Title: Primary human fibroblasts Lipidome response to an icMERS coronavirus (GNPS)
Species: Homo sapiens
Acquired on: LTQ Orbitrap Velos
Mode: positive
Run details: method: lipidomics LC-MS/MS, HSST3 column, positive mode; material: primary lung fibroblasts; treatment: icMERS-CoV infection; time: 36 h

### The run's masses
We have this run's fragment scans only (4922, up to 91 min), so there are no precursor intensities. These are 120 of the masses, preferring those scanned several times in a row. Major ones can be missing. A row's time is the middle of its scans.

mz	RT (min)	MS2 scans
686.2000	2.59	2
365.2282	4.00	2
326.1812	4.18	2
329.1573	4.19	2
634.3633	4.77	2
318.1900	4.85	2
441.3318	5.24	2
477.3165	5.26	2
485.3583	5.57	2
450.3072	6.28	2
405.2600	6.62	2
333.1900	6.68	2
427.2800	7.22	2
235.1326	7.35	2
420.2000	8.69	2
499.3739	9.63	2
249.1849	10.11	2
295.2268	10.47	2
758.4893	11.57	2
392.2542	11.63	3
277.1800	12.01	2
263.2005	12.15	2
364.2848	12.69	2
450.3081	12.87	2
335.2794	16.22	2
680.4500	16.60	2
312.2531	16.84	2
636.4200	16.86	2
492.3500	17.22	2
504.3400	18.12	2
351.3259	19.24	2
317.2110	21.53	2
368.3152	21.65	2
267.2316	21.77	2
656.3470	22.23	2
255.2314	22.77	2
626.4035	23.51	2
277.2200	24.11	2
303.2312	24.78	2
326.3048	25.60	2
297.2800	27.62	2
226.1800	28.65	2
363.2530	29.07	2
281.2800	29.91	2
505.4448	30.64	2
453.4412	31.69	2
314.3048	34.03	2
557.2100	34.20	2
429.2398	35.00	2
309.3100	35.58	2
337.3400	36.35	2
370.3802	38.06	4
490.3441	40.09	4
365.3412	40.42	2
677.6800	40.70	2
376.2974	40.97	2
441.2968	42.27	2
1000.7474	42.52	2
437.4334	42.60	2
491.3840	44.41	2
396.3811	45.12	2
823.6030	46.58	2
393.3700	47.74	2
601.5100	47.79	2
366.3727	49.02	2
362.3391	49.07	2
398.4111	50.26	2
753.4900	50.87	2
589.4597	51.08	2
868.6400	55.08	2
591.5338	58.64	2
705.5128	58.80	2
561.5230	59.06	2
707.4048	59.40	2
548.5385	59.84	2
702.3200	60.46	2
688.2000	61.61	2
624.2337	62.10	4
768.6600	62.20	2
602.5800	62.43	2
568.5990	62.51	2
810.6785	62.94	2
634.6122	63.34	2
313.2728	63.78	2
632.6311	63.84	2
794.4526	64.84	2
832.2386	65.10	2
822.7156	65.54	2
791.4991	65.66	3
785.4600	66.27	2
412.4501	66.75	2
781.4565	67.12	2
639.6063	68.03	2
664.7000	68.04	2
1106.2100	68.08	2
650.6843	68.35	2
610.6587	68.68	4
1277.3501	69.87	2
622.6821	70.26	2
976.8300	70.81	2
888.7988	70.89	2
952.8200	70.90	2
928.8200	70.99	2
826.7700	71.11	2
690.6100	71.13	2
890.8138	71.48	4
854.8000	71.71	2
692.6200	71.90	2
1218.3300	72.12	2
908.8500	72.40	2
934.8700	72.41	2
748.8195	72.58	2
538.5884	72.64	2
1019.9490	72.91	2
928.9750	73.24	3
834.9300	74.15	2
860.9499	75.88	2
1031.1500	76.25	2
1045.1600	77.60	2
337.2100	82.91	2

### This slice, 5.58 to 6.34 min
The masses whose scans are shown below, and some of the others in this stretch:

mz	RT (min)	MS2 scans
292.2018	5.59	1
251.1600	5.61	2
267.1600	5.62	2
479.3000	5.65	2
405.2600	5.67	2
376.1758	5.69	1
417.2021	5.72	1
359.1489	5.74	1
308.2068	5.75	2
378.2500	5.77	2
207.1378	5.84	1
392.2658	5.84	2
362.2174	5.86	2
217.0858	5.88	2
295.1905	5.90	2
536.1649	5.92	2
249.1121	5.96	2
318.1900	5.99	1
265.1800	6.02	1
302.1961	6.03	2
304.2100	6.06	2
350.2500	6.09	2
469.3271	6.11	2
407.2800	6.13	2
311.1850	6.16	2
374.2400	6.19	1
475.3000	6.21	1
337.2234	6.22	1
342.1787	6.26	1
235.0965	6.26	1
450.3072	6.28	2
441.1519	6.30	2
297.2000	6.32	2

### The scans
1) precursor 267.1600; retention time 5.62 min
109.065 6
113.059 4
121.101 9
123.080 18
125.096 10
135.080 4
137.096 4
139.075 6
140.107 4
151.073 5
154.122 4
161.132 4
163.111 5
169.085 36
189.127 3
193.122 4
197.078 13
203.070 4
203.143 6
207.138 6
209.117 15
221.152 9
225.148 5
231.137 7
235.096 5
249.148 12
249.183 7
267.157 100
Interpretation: C15H23O4+; most likely C15H22O4 as [M+H]+. No structure assigned.
Fragment ions:
- 109.065 C7H9O+
- 113.059 C6H9O2+
- 121.101 C9H13+
- 123.080 C8H11O+
- 125.096 C8H13O+
- 135.080 C9H11O+
- 137.096 C9H13O+
- 139.075 C8H11O2+
- 161.132 C12H17+
- 163.111 C11H15O+
- 169.085 C9H13O3+
- 189.127 C13H17O+
- 193.122 C12H17O2+
- 203.143 C14H19O+
- 207.138 C13H19O2+
- 209.117 C12H17O3+
- 221.152 C14H21O2+
- 225.148 C13H21O3+
- 231.137 C15H19O2+
- 249.148 C15H21O3+
- 267.157 C15H23O4+ (precursor)

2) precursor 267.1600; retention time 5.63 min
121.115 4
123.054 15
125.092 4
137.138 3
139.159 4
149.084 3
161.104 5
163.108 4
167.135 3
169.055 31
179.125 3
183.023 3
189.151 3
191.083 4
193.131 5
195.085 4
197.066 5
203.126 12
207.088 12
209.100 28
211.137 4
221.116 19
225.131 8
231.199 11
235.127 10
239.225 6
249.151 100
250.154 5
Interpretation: Ion formula C15H23O4+; adduct and structure open. This scan alone may not settle the call.

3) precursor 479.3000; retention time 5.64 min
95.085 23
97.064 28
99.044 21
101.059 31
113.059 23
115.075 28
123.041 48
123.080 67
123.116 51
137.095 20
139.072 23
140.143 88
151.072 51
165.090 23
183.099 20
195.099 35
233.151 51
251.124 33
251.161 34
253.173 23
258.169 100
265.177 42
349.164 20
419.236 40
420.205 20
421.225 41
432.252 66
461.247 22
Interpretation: Ion formula probably C27H43O7+. This scan alone may not settle the call.

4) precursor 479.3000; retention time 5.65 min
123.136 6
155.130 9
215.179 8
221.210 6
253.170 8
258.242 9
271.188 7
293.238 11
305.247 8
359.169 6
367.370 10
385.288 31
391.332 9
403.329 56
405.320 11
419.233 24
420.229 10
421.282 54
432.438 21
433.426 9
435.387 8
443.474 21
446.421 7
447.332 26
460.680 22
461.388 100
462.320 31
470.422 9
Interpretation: Ion formula probably C27H43O7+. This scan alone may not settle the call. Much of the strong signal is not assigned to this ion.

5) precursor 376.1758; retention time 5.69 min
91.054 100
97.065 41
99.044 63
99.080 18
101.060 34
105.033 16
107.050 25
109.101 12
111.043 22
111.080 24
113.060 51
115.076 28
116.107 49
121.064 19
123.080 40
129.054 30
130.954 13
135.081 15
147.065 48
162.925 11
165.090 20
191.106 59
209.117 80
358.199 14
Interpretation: Ion formula C20H26NO6+; adduct and structure open.
Fragment ions:
- 91.054 C7H7+
- 97.065 C6H9O+
- 99.044 C5H7O2+
- 99.080 C6H11O+
- 101.060 C5H9O2+
- 105.033 C7H5O+
- 107.050 C7H7O+
- 109.101 C8H13+
- 111.043 C6H7O2+
- 111.080 C7H11O+
- 113.060 C6H9O2+
- 115.076 C6H11O2+
- 121.064 C8H9O+
- 123.080 C8H11O+
- 129.054 C6H9O3+
- 135.081 C9H11O+
- 147.065 C6H11O4+
- 165.090 C10H13O2+
- 191.106 C12H15O2+
- 209.117 C12H17O3+

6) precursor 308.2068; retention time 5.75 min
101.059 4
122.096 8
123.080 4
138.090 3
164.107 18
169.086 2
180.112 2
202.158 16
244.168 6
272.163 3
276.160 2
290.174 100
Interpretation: No formula scored well. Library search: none.

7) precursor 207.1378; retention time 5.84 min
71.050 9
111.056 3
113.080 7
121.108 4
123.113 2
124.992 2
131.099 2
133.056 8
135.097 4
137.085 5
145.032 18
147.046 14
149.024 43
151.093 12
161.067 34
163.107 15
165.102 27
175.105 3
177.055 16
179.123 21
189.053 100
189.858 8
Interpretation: Ion formula C13H19O2+; adduct and structure open. This scan alone may not settle the call. Much of the strong signal is not assigned to this ion.

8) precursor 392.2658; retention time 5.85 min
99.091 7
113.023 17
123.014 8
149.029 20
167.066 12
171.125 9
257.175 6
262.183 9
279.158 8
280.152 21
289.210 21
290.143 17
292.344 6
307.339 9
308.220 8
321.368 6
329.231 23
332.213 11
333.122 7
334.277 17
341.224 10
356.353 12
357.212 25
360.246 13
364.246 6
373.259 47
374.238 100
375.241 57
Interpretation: Neutral losses: NH3 to 375.241. Low-mass fragments fit 113.023 C5H5O3+, 99.091 C5H11N2+. No formula scored well. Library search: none.

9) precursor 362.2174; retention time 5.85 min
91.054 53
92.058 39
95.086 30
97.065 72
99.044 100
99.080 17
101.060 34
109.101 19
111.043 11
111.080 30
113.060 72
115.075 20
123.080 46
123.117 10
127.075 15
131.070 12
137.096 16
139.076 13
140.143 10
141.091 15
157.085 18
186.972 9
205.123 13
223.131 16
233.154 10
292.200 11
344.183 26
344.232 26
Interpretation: Ion formula probably C17H32NO7+. This scan alone may not settle the call.
Fragment ions:
- 91.054 C7H7+
- 95.086 C7H11+
- 97.065 C6H9O+
- 99.044 C5H7O2+
- 99.080 C6H11O+
- 101.060 C5H9O2+
- 109.101 C8H13+
- 111.043 C6H7O2+
- 111.080 C7H11O+
- 113.060 C6H9O2+
- 115.075 C6H11O2+
- 123.080 C8H11O+
- 123.117 C9H15+
- 127.075 C7H11O2+
- 131.070 C6H11O3+
- 137.096 C9H13O+
- 139.076 C8H11O2+
- 141.091 C8H13O2+
- 157.085 C8H13O3+
- 233.154 C15H21O2+

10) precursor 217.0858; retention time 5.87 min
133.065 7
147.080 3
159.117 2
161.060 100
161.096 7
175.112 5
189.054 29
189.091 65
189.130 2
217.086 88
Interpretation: Ion formula C13H13O3+; adduct and structure open.
Fragment ions:
- 133.065 C9H9O+
- 161.060 C10H9O2+
- 161.096 C11H13O+
- 189.054 C11H9O3+
- 189.091 C12H13O2+
- 217.086 C13H13O3+ (precursor)

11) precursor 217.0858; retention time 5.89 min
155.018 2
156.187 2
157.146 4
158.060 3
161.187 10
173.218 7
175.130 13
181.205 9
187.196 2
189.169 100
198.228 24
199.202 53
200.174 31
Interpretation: Ion formula C13H13O3+; adduct and structure open. This scan alone may not settle the call. Much of the strong signal is not assigned to this ion.

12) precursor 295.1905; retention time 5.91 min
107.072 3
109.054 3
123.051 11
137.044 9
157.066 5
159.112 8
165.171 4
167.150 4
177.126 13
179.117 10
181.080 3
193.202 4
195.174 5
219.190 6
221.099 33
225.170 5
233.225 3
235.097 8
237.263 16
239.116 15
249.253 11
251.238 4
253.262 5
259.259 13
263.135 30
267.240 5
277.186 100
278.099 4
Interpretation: Ion formula probably C17H27O4+. Much of the strong signal is not assigned to this ion.

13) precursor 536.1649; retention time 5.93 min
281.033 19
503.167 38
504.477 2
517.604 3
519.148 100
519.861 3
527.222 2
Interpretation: Likely siloxane background ion. This scan alone may not settle the call.

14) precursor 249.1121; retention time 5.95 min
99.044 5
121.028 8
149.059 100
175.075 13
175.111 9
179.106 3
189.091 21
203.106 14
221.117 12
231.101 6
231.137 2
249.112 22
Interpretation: Ion formula C14H17O4+; adduct and structure open.
Fragment ions:
- 99.044 C5H7O2+
- 121.028 C7H5O2+
- 149.059 C9H9O2+
- 175.075 C11H11O2+
- 175.111 C12H15O+
- 189.091 C12H13O2+
- 203.106 C13H15O2+
- 221.117 C13H17O3+
- 231.101 C14H15O3+
- 249.112 C14H17O4+ (precursor)

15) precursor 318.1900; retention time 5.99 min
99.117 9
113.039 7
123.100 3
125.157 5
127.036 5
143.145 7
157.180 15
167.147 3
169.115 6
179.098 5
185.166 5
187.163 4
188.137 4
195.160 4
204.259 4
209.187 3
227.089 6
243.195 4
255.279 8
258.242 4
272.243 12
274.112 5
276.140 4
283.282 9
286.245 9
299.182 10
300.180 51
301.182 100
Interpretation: Ion formula C15H28NO6+; adduct and structure open. This scan alone may not settle the call.

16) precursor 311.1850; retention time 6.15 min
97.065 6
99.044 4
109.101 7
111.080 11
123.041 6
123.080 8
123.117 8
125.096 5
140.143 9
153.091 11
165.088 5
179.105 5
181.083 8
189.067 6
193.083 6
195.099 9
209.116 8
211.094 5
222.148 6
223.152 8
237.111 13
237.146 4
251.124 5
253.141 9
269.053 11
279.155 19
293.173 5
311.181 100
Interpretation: Neutral losses: H2O to 293.173. Low-mass fragments fit 140.143 C9H18N+, 123.117 C9H15+, 109.101 C8H13+. No formula scored well. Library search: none.

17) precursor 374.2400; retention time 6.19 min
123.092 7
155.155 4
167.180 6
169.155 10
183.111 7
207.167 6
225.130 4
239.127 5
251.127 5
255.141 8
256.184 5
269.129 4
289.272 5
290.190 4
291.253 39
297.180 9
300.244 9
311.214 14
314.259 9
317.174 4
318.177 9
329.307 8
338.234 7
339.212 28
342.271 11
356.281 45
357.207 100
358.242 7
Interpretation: Low-mass fragments fit 167.180 C12H23+, 123.092 C7H11N2+. No formula scored well. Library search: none.

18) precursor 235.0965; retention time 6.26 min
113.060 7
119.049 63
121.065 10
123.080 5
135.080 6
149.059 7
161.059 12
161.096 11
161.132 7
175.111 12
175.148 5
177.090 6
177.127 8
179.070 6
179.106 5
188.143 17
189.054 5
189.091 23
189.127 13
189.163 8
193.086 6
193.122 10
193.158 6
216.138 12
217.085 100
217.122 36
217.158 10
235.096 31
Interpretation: C13H15O4+; most likely C13H14O4 as [M+H]+. No structure assigned.
Fragment ions:
- 113.060 C6H9O2+
- 119.049 C8H7O+
- 121.065 C8H9O+
- 123.080 C8H11O+
- 135.080 C9H11O+
- 149.059 C9H9O2+
- 161.059 C10H9O2+
- 161.096 C11H13O+
- 177.090 C11H13O2+
- 179.070 C10H11O3+
- 179.106 C11H15O2+
- 189.054 C11H9O3+
- 189.091 C12H13O2+
- 193.086 C11H13O3+
- 217.085 C13H13O3+
- 235.096 C13H15O4+ (precursor)

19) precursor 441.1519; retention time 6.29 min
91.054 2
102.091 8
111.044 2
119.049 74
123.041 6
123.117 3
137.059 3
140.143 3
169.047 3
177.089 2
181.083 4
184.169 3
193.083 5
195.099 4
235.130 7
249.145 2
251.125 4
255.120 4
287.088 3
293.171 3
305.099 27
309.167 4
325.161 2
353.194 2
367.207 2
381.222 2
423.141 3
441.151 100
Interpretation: C22H26NaO8+; most likely C22H26O8 as [M+Na]+. No structure assigned. Class: Benzene and substituted derivatives.
Candidates for C22H26O8 [M+Na]+, with the chance of each:
- Cc1ccc(C(=O)OCC(O)C(O)C(O)C(O)COC(=O)c2ccc(C)cc2)cc1 (in silico) 13%
- O=C(Cc1ccccc1)OCC(O)C(O)C(O)C(O)COC(=O)Cc1ccccc1 3%
- not listed 84%
Fragment ions:
- 119.049 C8H7O+
- 123.041 C5H8NaO2+
- 169.047 C6H10NaO4+
- 181.083 C8H14NaO3+
- 193.083 C9H14NaO3+
- 195.099 C9H16NaO3+
- 235.130 C12H20NaO3+
- 251.125 C12H20NaO4+
- 255.120 C11H20NaO5+
- 287.088 C14H16NaO5+
- 441.151 C22H26NaO8+ (precursor)

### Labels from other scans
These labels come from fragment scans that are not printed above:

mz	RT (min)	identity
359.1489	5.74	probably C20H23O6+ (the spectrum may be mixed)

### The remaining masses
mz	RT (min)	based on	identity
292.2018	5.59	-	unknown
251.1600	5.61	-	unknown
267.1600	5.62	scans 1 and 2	probably C15H22O4 [M+H]+
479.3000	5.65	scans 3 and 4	tentatively C27H43O7+
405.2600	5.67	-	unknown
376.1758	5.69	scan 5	C20H26NO6+
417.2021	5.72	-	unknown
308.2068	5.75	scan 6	unknown
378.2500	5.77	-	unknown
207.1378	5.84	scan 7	probably C13H19O2+ (the spectrum may be mixed)
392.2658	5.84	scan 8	unknown
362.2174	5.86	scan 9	tentatively C17H32NO7+
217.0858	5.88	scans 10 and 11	C13H13O3+
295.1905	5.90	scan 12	tentatively C17H27O4+ (the spectrum may be mixed)
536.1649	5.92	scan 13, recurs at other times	probably a siloxane background ion (perhaps background, or a peak's tail)
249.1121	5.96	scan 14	C14H17O4+
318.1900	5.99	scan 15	probably C15H28NO6+
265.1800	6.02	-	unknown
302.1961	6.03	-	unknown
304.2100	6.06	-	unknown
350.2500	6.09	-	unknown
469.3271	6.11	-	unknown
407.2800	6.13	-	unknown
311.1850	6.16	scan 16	unknown
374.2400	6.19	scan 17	unknown
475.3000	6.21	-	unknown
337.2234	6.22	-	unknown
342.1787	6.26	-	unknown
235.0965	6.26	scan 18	probably C13H14O4 [M+H]+
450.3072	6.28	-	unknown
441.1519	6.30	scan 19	probably C22H26O8 [M+Na]+
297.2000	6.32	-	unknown